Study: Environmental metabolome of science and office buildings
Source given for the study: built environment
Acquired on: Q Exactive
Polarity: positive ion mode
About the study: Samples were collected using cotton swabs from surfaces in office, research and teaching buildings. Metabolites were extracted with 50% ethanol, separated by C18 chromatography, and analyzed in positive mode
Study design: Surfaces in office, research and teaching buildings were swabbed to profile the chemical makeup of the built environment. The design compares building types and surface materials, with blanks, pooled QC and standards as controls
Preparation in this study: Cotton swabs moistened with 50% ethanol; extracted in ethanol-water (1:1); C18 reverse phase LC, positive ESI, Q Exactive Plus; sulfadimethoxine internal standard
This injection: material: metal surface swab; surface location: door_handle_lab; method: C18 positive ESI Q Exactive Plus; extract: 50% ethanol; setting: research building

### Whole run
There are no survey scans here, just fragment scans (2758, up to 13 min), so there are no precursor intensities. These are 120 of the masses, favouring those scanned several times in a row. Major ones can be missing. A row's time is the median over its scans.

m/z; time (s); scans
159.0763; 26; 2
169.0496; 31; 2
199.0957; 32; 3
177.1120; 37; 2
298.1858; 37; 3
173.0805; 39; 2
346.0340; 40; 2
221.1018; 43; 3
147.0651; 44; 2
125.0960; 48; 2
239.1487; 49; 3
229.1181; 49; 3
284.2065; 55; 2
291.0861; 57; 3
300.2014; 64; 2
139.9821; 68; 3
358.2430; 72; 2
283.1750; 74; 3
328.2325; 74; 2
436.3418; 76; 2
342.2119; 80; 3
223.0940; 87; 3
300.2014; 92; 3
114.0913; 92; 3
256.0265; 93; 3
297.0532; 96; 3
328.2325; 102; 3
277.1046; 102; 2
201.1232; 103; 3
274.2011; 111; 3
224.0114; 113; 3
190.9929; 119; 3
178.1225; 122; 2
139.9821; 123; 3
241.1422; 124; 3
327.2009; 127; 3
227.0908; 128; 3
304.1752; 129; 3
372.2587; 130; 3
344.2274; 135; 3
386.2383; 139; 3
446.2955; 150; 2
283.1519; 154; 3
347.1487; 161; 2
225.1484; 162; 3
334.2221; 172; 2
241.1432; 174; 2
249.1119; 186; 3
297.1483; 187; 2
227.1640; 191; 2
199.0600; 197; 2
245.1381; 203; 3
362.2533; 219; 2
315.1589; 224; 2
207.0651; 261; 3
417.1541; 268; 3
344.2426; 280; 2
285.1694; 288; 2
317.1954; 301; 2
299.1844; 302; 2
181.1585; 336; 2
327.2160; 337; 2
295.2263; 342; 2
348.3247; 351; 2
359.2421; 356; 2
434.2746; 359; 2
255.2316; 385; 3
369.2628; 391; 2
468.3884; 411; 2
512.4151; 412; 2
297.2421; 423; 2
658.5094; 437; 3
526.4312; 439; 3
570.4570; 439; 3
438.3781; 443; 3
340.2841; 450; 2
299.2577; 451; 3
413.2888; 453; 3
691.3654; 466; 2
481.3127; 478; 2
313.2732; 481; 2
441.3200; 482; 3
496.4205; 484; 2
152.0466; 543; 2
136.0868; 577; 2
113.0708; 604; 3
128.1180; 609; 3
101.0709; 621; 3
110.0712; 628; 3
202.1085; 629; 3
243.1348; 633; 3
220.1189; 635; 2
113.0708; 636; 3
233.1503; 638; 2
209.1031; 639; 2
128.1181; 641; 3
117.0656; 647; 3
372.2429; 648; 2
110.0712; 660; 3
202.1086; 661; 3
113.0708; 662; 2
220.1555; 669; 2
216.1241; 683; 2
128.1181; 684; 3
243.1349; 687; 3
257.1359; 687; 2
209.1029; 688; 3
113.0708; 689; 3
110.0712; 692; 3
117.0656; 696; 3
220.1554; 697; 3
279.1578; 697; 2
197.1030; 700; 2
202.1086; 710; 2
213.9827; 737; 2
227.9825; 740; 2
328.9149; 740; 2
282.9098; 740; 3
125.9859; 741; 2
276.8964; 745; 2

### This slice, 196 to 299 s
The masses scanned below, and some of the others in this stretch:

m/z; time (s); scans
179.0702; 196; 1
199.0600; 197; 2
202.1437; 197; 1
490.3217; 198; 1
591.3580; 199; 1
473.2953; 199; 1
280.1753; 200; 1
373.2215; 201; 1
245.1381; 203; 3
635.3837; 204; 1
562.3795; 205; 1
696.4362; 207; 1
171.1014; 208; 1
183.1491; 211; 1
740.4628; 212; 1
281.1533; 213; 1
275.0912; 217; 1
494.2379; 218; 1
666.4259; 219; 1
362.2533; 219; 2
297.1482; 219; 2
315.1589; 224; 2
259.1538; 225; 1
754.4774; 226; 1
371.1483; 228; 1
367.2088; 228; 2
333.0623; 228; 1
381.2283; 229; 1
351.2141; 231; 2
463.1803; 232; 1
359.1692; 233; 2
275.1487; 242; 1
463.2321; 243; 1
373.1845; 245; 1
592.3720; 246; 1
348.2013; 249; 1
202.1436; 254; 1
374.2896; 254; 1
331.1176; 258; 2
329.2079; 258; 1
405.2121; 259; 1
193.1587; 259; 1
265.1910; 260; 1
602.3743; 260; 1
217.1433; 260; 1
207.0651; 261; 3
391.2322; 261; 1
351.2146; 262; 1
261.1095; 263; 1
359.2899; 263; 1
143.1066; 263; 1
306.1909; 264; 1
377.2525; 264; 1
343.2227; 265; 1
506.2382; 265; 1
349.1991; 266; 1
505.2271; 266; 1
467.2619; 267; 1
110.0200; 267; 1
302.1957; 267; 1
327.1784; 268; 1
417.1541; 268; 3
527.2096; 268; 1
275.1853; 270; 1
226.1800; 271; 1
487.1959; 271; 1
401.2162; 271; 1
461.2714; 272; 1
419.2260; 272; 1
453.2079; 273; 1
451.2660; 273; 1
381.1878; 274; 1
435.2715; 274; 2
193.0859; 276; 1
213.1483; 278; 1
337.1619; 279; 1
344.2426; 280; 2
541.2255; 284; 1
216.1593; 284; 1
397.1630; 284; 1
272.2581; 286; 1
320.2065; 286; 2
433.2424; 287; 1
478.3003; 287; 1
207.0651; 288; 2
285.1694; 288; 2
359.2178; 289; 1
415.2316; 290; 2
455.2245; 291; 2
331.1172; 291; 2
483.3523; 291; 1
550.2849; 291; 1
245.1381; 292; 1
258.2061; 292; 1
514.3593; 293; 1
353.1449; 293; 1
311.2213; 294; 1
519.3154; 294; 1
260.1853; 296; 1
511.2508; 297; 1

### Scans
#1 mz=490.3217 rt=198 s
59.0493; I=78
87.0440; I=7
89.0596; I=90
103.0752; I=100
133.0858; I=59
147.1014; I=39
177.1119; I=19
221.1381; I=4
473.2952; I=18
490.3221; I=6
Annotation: Likely COCCOCCOCCOCCOCCOCCOCCOCCOCCOCCO (C21H44O11, [M+NH4]+). Class: Organooxygen compounds.
Fragment ions:
- 490.3221 = precursor
- 473.2952 = C21H45O11+ (NH3 lost)
- 177.1119 = C8H17O4+
- 147.1014 = C7H15O3+ from *CCOCCOCCOC
- 133.0858 = C6H13O3+
- 103.0752 = C5H11O2+ from *CCOCCOC
- 89.0596 = C4H9O2+
- 87.0440 = C4H7O2+
- 59.0493 = C3H7O+
Possible structures for C21H44O11 [M+NH4]+ (probability):
- COCCOCCOCCOCCOCCOCCOCCOCCOCCOCCO 73%
- other 27%

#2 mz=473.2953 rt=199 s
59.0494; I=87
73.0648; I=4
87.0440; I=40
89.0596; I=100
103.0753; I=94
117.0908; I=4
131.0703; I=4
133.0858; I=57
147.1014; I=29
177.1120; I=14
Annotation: Elutes with scan 1, and together they fit one molecule, C21H44O11, as [M+NH4]+ there and [M+H]+ here. So this ion is probably C21H45O11+.
Fragment ions:
- 177.1120 = C8H17O4+
- 147.1014 = C7H15O3+
- 133.0858 = C6H13O3+
- 103.0753 = C5H11O2+
- 89.0596 = C4H9O2+
- 87.0440 = C4H7O2+
- 59.0494 = C3H7O+

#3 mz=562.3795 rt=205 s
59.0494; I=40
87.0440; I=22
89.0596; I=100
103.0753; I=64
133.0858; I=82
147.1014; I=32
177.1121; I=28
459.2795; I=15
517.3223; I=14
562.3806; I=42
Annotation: Ion formula probably C25H56NO12+.
Fragment ions:
- 562.3806 = precursor
- 517.3223 = C23H49O12+ (C2H7N lost)
- 459.2795 = C20H43O11+
- 177.1121 = C8H17O4+
- 147.1014 = C7H15O3+
- 133.0858 = C6H13O3+
- 103.0753 = C5H11O2+
- 89.0596 = C4H9O2+
- 87.0440 = C4H7O2+
- 59.0494 = C3H7O+

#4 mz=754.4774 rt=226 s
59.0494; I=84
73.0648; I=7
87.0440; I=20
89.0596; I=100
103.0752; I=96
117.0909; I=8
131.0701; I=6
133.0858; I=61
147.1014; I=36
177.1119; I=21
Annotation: Ion C33H72NO17+, likely [M+NH4]+ of C33H68O17; structure open.
Fragment ions:
- 177.1119 = C8H17O4+
- 147.1014 = C7H15O3+
- 133.0858 = C6H13O3+
- 131.0701 = C6H11O3+
- 117.0909 = C6H13O2+
- 103.0752 = C5H11O2+
- 89.0596 = C4H9O2+
- 87.0440 = C4H7O2+
- 73.0648 = C4H9O+
- 59.0494 = C3H7O+
Possible structures for C33H68O17 [M+NH4]+ (probability):
- COCCOCCOCCOCCOCCOCCOCCOCCOCCOCCOCCOCCOCCOCCOCCOCCO 49%
- OCCCOCCOCCOCCOCCOCCOCCOCCOCCOCCOCCOCCOCCOCCOCCOCCO 6%
- other 45%

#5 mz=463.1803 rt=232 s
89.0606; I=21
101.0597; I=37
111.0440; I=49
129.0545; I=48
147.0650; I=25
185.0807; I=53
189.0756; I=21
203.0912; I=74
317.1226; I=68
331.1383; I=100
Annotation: The ion is C20H31O12+.
Fragment ions:
- 331.1383 = C15H23O8+
- 317.1226 = C14H21O8+
- 203.0912 = C9H15O5+
- 189.0756 = C8H13O5+
- 185.0807 = C9H13O4+
- 147.0650 = C6H11O4+
- 129.0545 = C6H9O3+
- 111.0440 = C6H7O2+
- 101.0597 = C5H9O2+

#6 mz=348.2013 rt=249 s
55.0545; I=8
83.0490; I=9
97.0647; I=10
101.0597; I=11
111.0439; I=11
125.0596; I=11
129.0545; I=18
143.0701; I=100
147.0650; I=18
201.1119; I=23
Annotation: Ion C16H30NO7+, likely [M+NH4]+ of C16H26O7; structure open.
Fragment ions:
- 201.1119 = C10H17O4+
- 147.0650 = C6H11O4+
- 143.0701 = C7H11O3+
- 129.0545 = C6H9O3+
- 125.0596 = C7H9O2+
- 111.0439 = C6H7O2+
- 101.0597 = C5H9O2+
- 97.0647 = C6H9O+
- 83.0490 = C5H7O+
- 55.0545 = C4H7+

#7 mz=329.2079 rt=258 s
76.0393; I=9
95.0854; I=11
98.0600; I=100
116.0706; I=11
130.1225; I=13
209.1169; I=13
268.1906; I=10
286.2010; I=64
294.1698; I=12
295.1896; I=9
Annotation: Neutral losses: H2O + NH3 to 294.1698, HNCO to 286.2010. By mass alone: 130.1225 C7H16NO+, 116.0706 C5H10NO2+, 98.0600 C5H8NO+, 95.0854 C7H11+, 76.0393 C2H6NO2+.

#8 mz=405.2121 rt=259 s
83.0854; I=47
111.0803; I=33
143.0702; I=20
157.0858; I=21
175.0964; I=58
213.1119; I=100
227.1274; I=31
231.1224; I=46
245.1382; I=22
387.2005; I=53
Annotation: Ion formula probably C19H33O9+.
Fragment ions:
- 387.2005 = C19H31O8+ (H2O lost)
- 245.1382 = C12H21O5+
- 231.1224 = C11H19O5+
- 227.1274 = C12H19O4+
- 213.1119 = C11H17O4+
- 175.0964 = C8H15O4+
- 157.0858 = C8H13O3+
- 143.0702 = C7H11O3+
- 111.0803 = C7H11O+
- 83.0854 = C6H11+

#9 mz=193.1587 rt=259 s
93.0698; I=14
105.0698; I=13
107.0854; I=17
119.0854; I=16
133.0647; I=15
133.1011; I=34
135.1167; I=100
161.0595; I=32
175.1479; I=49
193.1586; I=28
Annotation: Ion C13H21O+, likely [M+H]+ of C13H20O; structure open.
Fragment ions:
- 193.1586 = precursor
- 175.1479 = C13H19+ (H2O lost)
- 135.1167 = C10H15+ (C3H6O lost)
- 133.1011 = C10H13+ (C3H8O lost)
- 119.0854 = C9H11+ (C4H10O lost)
- 107.0854 = C8H11+ (C5H10O lost)
- 105.0698 = C8H9+ (C5H12O lost)
- 93.0698 = C7H9+
Possible structures for C13H20O [M+H]+ (probability):
- Ionone, CC(=O)C=CC1C(C)=CCCC1(C)C 5%
- 1-(3-methyl-6-prop-1-en-2-ylcyclohex-2-en-1-yl)propan-2-one, C=C(C)C1CCC(C)=CC1CC(C)=O 5%
- pseudoionone, CC(=O)C=CC=C(C)CCC=C(C)C 4%
- other 86%

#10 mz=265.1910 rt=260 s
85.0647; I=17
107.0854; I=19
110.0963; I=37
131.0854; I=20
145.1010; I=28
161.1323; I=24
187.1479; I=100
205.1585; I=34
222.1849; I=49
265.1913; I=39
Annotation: The ion is best explained as C15H25N2O2+.
Fragment ions:
- 265.1913 = precursor
- 222.1849 = C14H24NO+ (HNCO lost)
- 205.1585 = C14H21O+ (CH4N2O lost)
- 187.1479 = C14H19+ (CH6N2O2 lost)
- 161.1323 = C12H17+
- 145.1010 = C11H13+
- 131.0854 = C10H11+
- 110.0963 = C7H12N+
- 107.0854 = C8H11+
- 85.0647 = C5H9O+

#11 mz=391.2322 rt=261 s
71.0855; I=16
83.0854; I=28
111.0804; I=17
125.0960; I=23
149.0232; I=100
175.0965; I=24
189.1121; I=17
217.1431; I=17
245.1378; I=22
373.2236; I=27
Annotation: Ion formula probably C19H35O8+.
Fragment ions:
- 245.1378 = C12H21O5+
- 217.1431 = C11H21O4+
- 189.1121 = C9H17O4+
- 175.0965 = C8H15O4+
- 149.0232 = C8H5O3+
- 125.0960 = C8H13O+
- 111.0804 = C7H11O+
- 83.0854 = C6H11+
- 71.0855 = C5H11+

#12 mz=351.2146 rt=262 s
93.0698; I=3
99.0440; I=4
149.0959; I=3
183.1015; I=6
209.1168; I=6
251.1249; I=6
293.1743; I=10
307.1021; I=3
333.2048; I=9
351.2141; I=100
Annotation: Neutral losses: H2O to 333.2048. By mass alone: 149.0959 C10H13O+, 99.0440 C5H7O2+, 93.0698 C7H9+.

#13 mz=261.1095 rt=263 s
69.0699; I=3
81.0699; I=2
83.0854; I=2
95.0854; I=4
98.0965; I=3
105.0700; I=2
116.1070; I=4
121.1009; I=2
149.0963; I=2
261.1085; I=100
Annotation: Ion C13H18NaO4+, likely [M+Na]+ of C13H18O4; structure open. A better scan would help confirm this.
Fragment ions:
- 261.1085 = precursor
- 149.0963 = C10H13O+
- 121.1009 = C9H13+
- 105.0700 = C8H9+
- 95.0854 = C7H11+
- 83.0854 = C6H11+
- 81.0699 = C6H9+
- 69.0699 = C5H9+

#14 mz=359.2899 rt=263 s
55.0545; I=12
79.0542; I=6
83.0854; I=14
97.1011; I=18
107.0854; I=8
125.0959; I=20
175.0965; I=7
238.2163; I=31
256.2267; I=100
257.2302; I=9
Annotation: Formula candidates: C19H39N2O4+ 0.62. If right, neutral C19H38N2O4, [M+H]+. Under C19H39N2O4+: fragment formulas: 256.2267 C15H30NO2+, 238.2163 C15H28NO+, 175.0965 C8H15O4+, 125.0959 C8H13O+, 107.0854 C8H11+, 97.1011 C7H13+, 83.0854 C6H11+, 79.0542 C6H7+, 55.0545 C4H7+.

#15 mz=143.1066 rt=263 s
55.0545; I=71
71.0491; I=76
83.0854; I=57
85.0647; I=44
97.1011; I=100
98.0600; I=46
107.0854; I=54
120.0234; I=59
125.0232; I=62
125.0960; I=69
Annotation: Ion C8H15O2+, likely [M+H]+ of C8H14O2; structure open.
Fragment ions:
- 125.0960 = C8H13O+ (H2O lost)
- 107.0854 = C8H11+ (2 H2O lost)
- 97.1011 = C7H13+ (CH2O2 lost)
- 85.0647 = C5H9O+ (C3H6O lost)
- 83.0854 = C6H11+ (C2H4O2 lost)
- 71.0491 = C4H7O+ (C4H8O lost)
- 55.0545 = C4H7+ (C4H8O2 lost)

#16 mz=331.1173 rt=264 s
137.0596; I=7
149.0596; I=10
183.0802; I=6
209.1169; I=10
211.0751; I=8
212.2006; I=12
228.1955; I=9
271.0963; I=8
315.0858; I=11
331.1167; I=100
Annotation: Ion C18H19O6+, likely [M+H]+ of C18H18O6; structure open. A better scan would help confirm this.
Fragment ions:
- 331.1167 = precursor
- 315.0858 = C17H15O6+ (CH4 lost)
- 271.0963 = C16H15O4+ (C2H4O2 lost)
- 211.0751 = C14H11O2+
- 183.0802 = C13H11O+
- 149.0596 = C9H9O2+
- 137.0596 = C8H9O2+

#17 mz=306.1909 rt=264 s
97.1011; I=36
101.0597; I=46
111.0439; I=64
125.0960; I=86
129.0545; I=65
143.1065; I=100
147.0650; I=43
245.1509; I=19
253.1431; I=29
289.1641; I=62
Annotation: Tentatively Mono(2-ethyl-5-carboxypentyl) adipate, CCC(CCCC(=O)O)COC(=O)CCCCC(=O)O or a related isomer (C14H24O6, [M+NH4]+).
Fragment ions:
- 289.1641 = C14H25O6+ (NH3 lost)
- 253.1431 = C14H21O4+ (2 H2O + NH3 lost)
- 147.0650 = C6H11O4+
- 143.1065 = C8H15O2+
- 129.0545 = C6H9O3+
- 125.0960 = C8H13O+
- 111.0439 = C6H7O2+
- 101.0597 = C5H9O2+
- 97.1011 = C7H13+
Possible structures for C14H24O6 [M+NH4]+ (probability):
- Mono(2-ethyl-5-carboxypentyl) adipate, CCC(CCCC(=O)O)COC(=O)CCCCC(=O)O 11%
- 2-hydroxy-2-(4-hydroxyheptyl)-1,3-dioxonane-4,9-dione, CCCC(O)CCCC1(O)OC(=O)CCCCC(=O)O1 4%
- other 85%

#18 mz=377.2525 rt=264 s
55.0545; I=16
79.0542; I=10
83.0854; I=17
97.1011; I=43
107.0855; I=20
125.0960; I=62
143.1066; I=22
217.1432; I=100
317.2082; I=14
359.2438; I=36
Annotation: Ion formula probably C19H37O7+.
Fragment ions:
- 217.1432 = C11H21O4+
- 143.1066 = C8H15O2+
- 125.0960 = C8H13O+
- 107.0855 = C8H11+
- 97.1011 = C7H13+
- 83.0854 = C6H11+
- 79.0542 = C6H7+
- 55.0545 = C4H7+

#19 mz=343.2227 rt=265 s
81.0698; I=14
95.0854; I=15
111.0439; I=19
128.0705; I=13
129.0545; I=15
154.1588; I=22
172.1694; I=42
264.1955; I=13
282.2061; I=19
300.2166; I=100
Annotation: Ion formula probably C17H31N2O5+.
Fragment ions:
- 300.2166 = C16H30NO4+ (HNCO lost)
- 282.2061 = C16H28NO3+ (CH3NO2 lost)
- 264.1955 = C16H26NO2+ (CH5NO3 lost)
- 172.1694 = C10H22NO+
- 154.1588 = C10H20N+
- 129.0545 = C6H9O3+
- 128.0705 = C6H10NO2+
- 111.0439 = C6H7O2+
- 95.0854 = C7H11+
- 81.0698 = C6H9+

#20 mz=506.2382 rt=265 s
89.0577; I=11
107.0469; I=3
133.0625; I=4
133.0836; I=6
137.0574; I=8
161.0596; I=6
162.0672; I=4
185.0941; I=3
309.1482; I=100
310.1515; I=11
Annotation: Ion C26H36NO9+, likely [M+NH4]+ of C26H32O9; structure open. A better scan would help confirm this.
Fragment ions:
- 309.1482 = C20H21O3+
- 161.0596 = C10H9O2+

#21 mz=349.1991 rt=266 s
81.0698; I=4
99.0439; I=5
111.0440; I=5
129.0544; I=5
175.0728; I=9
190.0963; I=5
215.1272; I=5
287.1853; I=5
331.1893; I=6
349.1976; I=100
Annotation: Neutral losses: H2O to 331.1893. By mass alone: 129.0544 C6H9O3+, 111.0440 C6H7O2+, 99.0439 C5H7O2+, 81.0698 C6H9+.

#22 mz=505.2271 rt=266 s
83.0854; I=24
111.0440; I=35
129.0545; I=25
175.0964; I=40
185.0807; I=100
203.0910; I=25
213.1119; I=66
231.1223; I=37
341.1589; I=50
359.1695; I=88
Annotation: Ion formula probably C23H37O12+.
Fragment ions:
- 359.1695 = C17H27O8+
- 341.1589 = C17H25O7+
- 231.1223 = C11H19O5+
- 213.1119 = C11H17O4+
- 203.0910 = C9H15O5+
- 185.0807 = C9H13O4+
- 175.0964 = C8H15O4+
- 129.0545 = C6H9O3+
- 111.0440 = C6H7O2+
- 83.0854 = C6H11+

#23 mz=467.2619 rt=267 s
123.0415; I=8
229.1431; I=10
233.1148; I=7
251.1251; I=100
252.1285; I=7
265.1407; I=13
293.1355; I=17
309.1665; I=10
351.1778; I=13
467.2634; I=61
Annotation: Ion formula probably C23H40NaO8+. A better scan would help confirm this.
Fragment ions:
- 467.2634 = precursor
- 351.1778 = C17H28NaO6+
- 309.1665 = C15H26NaO5+
- 293.1355 = C14H22NaO5+
- 265.1407 = C13H22NaO4+
- 251.1251 = C12H20NaO4+
- 233.1148 = C12H18NaO3+
- 229.1431 = C12H21O4+
- 123.0415 = C5H8NaO2+

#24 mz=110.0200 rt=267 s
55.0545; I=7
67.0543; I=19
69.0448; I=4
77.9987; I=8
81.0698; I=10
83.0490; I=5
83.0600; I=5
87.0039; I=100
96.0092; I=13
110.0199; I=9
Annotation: Likely inorganic or metal-containing ion. A better scan would help confirm this.

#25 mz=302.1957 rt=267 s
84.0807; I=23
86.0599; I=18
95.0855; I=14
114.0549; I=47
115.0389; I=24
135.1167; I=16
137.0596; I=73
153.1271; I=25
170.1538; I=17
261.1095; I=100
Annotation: Ion formula probably C15H28NO5+.
Fragment ions:
- 170.1538 = C10H20NO+
- 153.1271 = C10H17O+
- 137.0596 = C8H9O2+
- 135.1167 = C10H15+
- 115.0389 = C5H7O3+
- 114.0549 = C5H8NO2+
- 95.0855 = C7H11+
- 86.0599 = C4H8NO+
- 84.0807 = C5H10N+

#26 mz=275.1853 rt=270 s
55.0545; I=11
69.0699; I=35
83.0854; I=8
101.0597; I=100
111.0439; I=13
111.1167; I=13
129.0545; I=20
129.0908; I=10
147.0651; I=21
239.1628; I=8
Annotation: Ion C14H27O5+, likely [M+H]+ of C14H26O5; structure open.
Fragment ions:
- 147.0651 = C6H11O4+
- 129.0908 = C7H13O2+
- 129.0545 = C6H9O3+
- 111.1167 = C8H15+
- 111.0439 = C6H7O2+
- 101.0597 = C5H9O2+
- 83.0854 = C6H11+
- 69.0699 = C5H9+
- 55.0545 = C4H7+

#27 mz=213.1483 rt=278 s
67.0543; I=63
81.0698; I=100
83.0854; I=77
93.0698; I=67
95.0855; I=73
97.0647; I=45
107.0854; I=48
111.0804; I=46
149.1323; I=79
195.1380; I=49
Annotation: The ion is C12H21O3+.
Fragment ions:
- 195.1380 = C12H19O2+ (H2O lost)
- 149.1323 = C11H17+ (CH2O2 + H2O lost)
- 111.0804 = C7H11O+
- 107.0854 = C8H11+
- 97.0647 = C6H9O+
- 95.0855 = C7H11+
- 93.0698 = C7H9+
- 83.0854 = C6H11+
- 81.0698 = C6H9+
- 67.0543 = C5H7+

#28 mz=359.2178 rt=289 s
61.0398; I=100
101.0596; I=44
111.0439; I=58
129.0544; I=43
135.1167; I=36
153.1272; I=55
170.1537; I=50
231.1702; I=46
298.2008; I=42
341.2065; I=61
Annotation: C17H31N2O6+ fits the precursor's mass; [M+H]+ of C17H30N2O6. Structure not assigned.
Fragment ions:
- 341.2065 = C17H29N2O5+ (H2O lost)
- 298.2008 = C16H28NO4+ (CH3NO2 lost)
- 231.1702 = C11H23N2O3+
- 170.1537 = C10H20NO+
- 153.1272 = C10H17O+
- 135.1167 = C10H15+
- 129.0544 = C6H9O3+
- 111.0439 = C6H7O2+
- 101.0596 = C5H9O2+

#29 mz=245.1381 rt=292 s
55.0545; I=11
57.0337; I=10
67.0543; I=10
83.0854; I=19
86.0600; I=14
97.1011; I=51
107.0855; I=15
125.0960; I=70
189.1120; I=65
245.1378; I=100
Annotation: The ion is C12H21O5+.
Fragment ions:
- 245.1378 = precursor
- 189.1120 = C9H17O4+ (C3H4O lost)
- 125.0960 = C8H13O+
- 107.0855 = C8H11+
- 97.1011 = C7H13+
- 83.0854 = C6H11+
- 67.0543 = C5H7+
- 57.0337 = C3H5O+
- 55.0545 = C4H7+

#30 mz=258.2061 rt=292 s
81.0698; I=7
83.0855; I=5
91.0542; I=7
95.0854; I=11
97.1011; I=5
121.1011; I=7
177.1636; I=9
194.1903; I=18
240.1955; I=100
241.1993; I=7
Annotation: Ion C14H28NO3+, likely [M+H]+ of C14H27NO3; structure open. Class: Fatty Acyls.
Fragment ions:
- 240.1955 = C14H26NO2+ (H2O lost)
- 194.1903 = C13H24N+ (CH2O2 + H2O lost)
- 177.1636 = C13H21+
- 121.1011 = C9H13+
- 97.1011 = C7H13+
- 95.0854 = C7H11+
- 91.0542 = C7H7+
- 83.0855 = C6H11+
- 81.0698 = C6H9+
Possible structures for C14H27NO3 [M+H]+ (probability):
- 14-amino-14-oxotetradecanoic acid, NC(=O)CCCCCCCCCCCCC(=O)O (in silico) 12%
- 14-amino-7-oxotetradecanoic acid, NCCCCCCCC(=O)CCCCCC(=O)O 6%
- other 82%

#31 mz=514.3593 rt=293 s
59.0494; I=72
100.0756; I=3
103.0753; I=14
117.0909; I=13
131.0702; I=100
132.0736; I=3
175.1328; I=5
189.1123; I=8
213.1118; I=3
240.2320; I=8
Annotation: Ion C24H52NO10+, likely [M+NH4]+ of C24H48O10; structure open.
Fragment ions:
- 240.2320 = C15H30NO+
- 189.1123 = C9H17O4+
- 175.1328 = C9H19O3+
- 131.0702 = C6H11O3+
- 117.0909 = C6H13O2+
- 103.0753 = C5H11O2+
- 59.0494 = C3H7O+
Possible structures for C24H48O10 [M+NH4]+ (probability):
- CC(O)COC(C)COC(C)COC(C)COC(C)COC(C)COC(C)COC(C)C(=O)O (in silico) 16%
- CC(O)COC(C)COC(C)COC(C)C(=O)OC(C)COC(C)COC(C)COC(C)CO 8%
- CC(O)COC(C)COC(C)COC(C)COC(C)COC(C)COC(C)COCCC(=O)O 4%
- other 72%

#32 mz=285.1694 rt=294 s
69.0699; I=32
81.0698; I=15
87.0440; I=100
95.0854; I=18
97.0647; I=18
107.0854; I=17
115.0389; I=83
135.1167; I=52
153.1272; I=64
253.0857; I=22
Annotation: The ion is C15H25O5+.
Fragment ions:
- 153.1272 = C10H17O+
- 135.1167 = C10H15+
- 115.0389 = C5H7O3+
- 107.0854 = C8H11+
- 97.0647 = C6H9O+
- 95.0854 = C7H11+
- 87.0440 = C4H7O2+
- 81.0698 = C6H9+
- 69.0699 = C5H9+

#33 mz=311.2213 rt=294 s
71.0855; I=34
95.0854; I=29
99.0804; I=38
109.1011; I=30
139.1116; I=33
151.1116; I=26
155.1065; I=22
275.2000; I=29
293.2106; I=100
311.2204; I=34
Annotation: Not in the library, but it fragments like FA 18:2;O offset by +13.9793 = +O -H2. (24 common, 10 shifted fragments) That gives C18H30O4 ([M+H]+). Treat the relationship as a lead only.
Fragment ions:
- 311.2204 = precursor
- 293.2106 = C18H29O3+ (H2O lost)
- 275.2000 = C18H27O2+ (2 H2O lost)
- 151.1116 = C10H15O+
- 109.1011 = C8H13+
- 99.0804 = C6H11O+
- 95.0854 = C7H11+
- 71.0855 = C5H11+

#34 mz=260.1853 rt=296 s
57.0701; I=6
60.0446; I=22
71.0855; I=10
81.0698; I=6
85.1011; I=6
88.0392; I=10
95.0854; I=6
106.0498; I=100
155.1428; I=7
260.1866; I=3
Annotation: [M+H]+, C13H25NO4, CCCCCCCCCC(=O)NC(CO)C(=O)O, Ser-C10:0 [level 2].
Fragment ions:
- 260.1866 = precursor
- 155.1428 = C10H19O+ from *C(=O)CCCCCCCCC
- 106.0498 = C3H8NO3+
- 95.0854 = C7H11+
- 88.0392 = C3H6NO2+
- 85.1011 = C6H13+ from *CCCCCC
- 81.0698 = C6H9+
- 71.0855 = C5H11+ from *CCCCC
- 60.0446 = C2H6NO+
- 57.0701 = C4H9+ from *CCCC

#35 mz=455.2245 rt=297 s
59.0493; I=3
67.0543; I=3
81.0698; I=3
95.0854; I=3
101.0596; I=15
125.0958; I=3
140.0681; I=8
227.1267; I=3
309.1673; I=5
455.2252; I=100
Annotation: Ion C21H36NaO9+, likely [M+Na]+ of C21H36O9; structure open.
Fragment ions:
- 455.2252 = precursor
- 309.1673 = C15H26NaO5+
- 227.1267 = C12H19O4+
- 125.0958 = C8H13O+
- 101.0596 = C5H9O2+
- 95.0854 = C7H11+
- 81.0698 = C6H9+
- 67.0543 = C5H7+
- 59.0493 = C3H7O+

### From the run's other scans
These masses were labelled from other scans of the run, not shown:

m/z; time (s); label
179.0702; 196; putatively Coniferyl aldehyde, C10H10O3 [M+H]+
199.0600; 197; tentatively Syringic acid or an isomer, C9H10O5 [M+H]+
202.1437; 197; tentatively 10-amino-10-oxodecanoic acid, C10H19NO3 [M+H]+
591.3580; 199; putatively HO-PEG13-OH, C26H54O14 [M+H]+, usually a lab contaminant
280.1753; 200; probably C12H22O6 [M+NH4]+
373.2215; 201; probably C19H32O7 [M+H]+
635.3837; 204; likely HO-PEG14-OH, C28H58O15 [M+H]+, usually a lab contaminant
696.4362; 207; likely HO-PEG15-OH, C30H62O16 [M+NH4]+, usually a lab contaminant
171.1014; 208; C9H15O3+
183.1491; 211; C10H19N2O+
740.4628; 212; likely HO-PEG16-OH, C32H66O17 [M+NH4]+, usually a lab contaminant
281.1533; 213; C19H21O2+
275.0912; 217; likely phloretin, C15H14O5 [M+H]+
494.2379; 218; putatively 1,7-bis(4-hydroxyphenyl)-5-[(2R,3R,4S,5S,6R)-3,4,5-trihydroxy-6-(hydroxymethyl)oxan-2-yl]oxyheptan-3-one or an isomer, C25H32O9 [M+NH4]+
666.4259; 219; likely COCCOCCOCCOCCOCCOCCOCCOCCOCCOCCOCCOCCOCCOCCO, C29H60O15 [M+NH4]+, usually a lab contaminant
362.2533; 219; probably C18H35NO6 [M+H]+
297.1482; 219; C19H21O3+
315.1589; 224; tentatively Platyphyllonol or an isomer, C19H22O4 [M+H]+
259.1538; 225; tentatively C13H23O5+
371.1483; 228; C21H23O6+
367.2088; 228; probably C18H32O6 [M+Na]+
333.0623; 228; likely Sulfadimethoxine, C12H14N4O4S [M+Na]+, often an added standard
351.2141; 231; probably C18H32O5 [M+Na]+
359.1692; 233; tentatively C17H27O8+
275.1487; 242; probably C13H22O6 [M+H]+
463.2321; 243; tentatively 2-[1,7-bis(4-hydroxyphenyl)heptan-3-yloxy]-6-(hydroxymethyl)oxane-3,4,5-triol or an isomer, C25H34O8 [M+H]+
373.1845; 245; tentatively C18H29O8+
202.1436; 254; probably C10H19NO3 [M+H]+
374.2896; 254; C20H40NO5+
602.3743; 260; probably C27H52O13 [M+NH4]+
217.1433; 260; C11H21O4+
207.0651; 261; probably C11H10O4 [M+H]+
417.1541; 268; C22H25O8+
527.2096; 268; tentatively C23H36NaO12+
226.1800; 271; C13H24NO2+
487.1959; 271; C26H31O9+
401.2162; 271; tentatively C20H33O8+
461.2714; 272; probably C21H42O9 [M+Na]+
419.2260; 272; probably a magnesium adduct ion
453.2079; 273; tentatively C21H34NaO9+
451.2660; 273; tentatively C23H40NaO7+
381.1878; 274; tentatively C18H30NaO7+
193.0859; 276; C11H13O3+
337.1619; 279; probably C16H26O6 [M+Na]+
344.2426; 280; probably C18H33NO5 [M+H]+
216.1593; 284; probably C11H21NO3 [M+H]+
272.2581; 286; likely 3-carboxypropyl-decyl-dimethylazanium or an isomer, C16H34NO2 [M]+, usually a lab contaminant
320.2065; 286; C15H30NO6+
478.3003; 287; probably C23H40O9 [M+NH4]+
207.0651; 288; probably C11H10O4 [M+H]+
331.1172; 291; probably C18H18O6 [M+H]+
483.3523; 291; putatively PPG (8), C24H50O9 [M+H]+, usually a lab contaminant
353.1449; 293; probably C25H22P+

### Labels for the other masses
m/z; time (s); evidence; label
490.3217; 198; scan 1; likely COCCOCCOCCOCCOCCOCCOCCOCCOCCOCCO, C21H44O11 [M+NH4]+, usually a lab contaminant
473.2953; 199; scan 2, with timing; probably [M+H]+ of the molecule that gives 490.3217 (likely COCCOCCOCCOCCOCCOCCOCCOCCOCCOCCO), usually a lab contaminant
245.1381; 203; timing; probably [M+H-H2O]+ of the molecule that gives 280.1753 (C12H22O6)
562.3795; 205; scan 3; tentatively C25H56NO12+
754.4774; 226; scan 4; probably C33H68O17 [M+NH4]+, in a PEG-type series, so probably a contaminant
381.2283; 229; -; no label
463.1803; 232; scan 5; C20H31O12+
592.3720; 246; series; likely an ethoxylated polymer, one of a series 44.026 Da apart in neutral mass
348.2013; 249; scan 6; probably C16H26O7 [M+NH4]+
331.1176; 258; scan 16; probably C18H18O6 [M+H]+
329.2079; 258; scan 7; no label
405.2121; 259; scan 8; tentatively C19H33O9+
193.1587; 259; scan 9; probably C13H20O [M+H]+
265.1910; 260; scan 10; C15H25N2O2+
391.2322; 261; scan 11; tentatively C19H35O8+
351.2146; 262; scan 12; no label
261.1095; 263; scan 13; probably C13H18O4 [M+Na]+
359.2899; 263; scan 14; no label
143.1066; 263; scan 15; probably C8H14O2 [M+H]+
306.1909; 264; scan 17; tentatively Mono(2-ethyl-5-carboxypentyl) adipate or an isomer, C14H24O6 [M+NH4]+, usually a lab contaminant
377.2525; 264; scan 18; tentatively C19H37O7+
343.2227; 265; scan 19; tentatively C17H31N2O5+
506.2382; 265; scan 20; probably C26H32O9 [M+NH4]+
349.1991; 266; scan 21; no label
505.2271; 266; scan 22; tentatively C23H37O12+
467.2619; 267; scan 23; tentatively C23H40NaO8+
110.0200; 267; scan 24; probably an inorganic or metal-containing ion
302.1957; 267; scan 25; tentatively C15H28NO5+
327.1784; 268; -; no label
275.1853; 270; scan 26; probably C14H26O5 [M+H]+
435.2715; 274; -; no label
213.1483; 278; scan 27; C12H21O3+
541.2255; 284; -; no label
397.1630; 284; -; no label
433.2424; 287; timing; probably [M+H]+ of the molecule that gives 455.2245 (C21H36O9)
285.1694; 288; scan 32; C15H25O5+
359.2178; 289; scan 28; probably C17H30N2O6 [M+H]+
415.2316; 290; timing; probably [M+H-H2O]+ of the molecule that gives 455.2245 (C21H36O9)
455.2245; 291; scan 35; probably C21H36O9 [M+Na]+
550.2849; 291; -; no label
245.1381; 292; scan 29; C12H21O5+
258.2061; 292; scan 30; probably C14H27NO3 [M+H]+
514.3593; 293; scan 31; probably C24H48O10 [M+NH4]+
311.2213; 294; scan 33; probably C18H30O4 [M+H]+
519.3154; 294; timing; probably [M+Na]+ of the molecule that gives 514.3593 (C24H48O10)
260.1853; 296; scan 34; putatively Ser-C10:0, C13H25NO4 [M+H]+
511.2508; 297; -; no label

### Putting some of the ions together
- At 198 s, 2 masses probably come from one molecule, likely COCCOCCOCCOCCOCCOCCOCCOCCOCCOCCO (C21H44O11), usually a lab contaminant: 490.3217 [M+NH4]+ and 473.2953 [M+H]+.
- At 200 s, 2 masses probably come from one molecule, C12H22O6: 280.1753 [M+NH4]+ and 245.1381 [M+H-H2O]+.
- At 291 s, 3 masses probably come from one molecule, C21H36O9: 455.2245 [M+Na]+, 433.2424 [M+H]+ and 415.2316 [M+H-H2O]+.
- At 293 s, 2 masses probably come from one molecule, C24H48O10: 514.3593 [M+NH4]+ and 519.3154 [M+Na]+.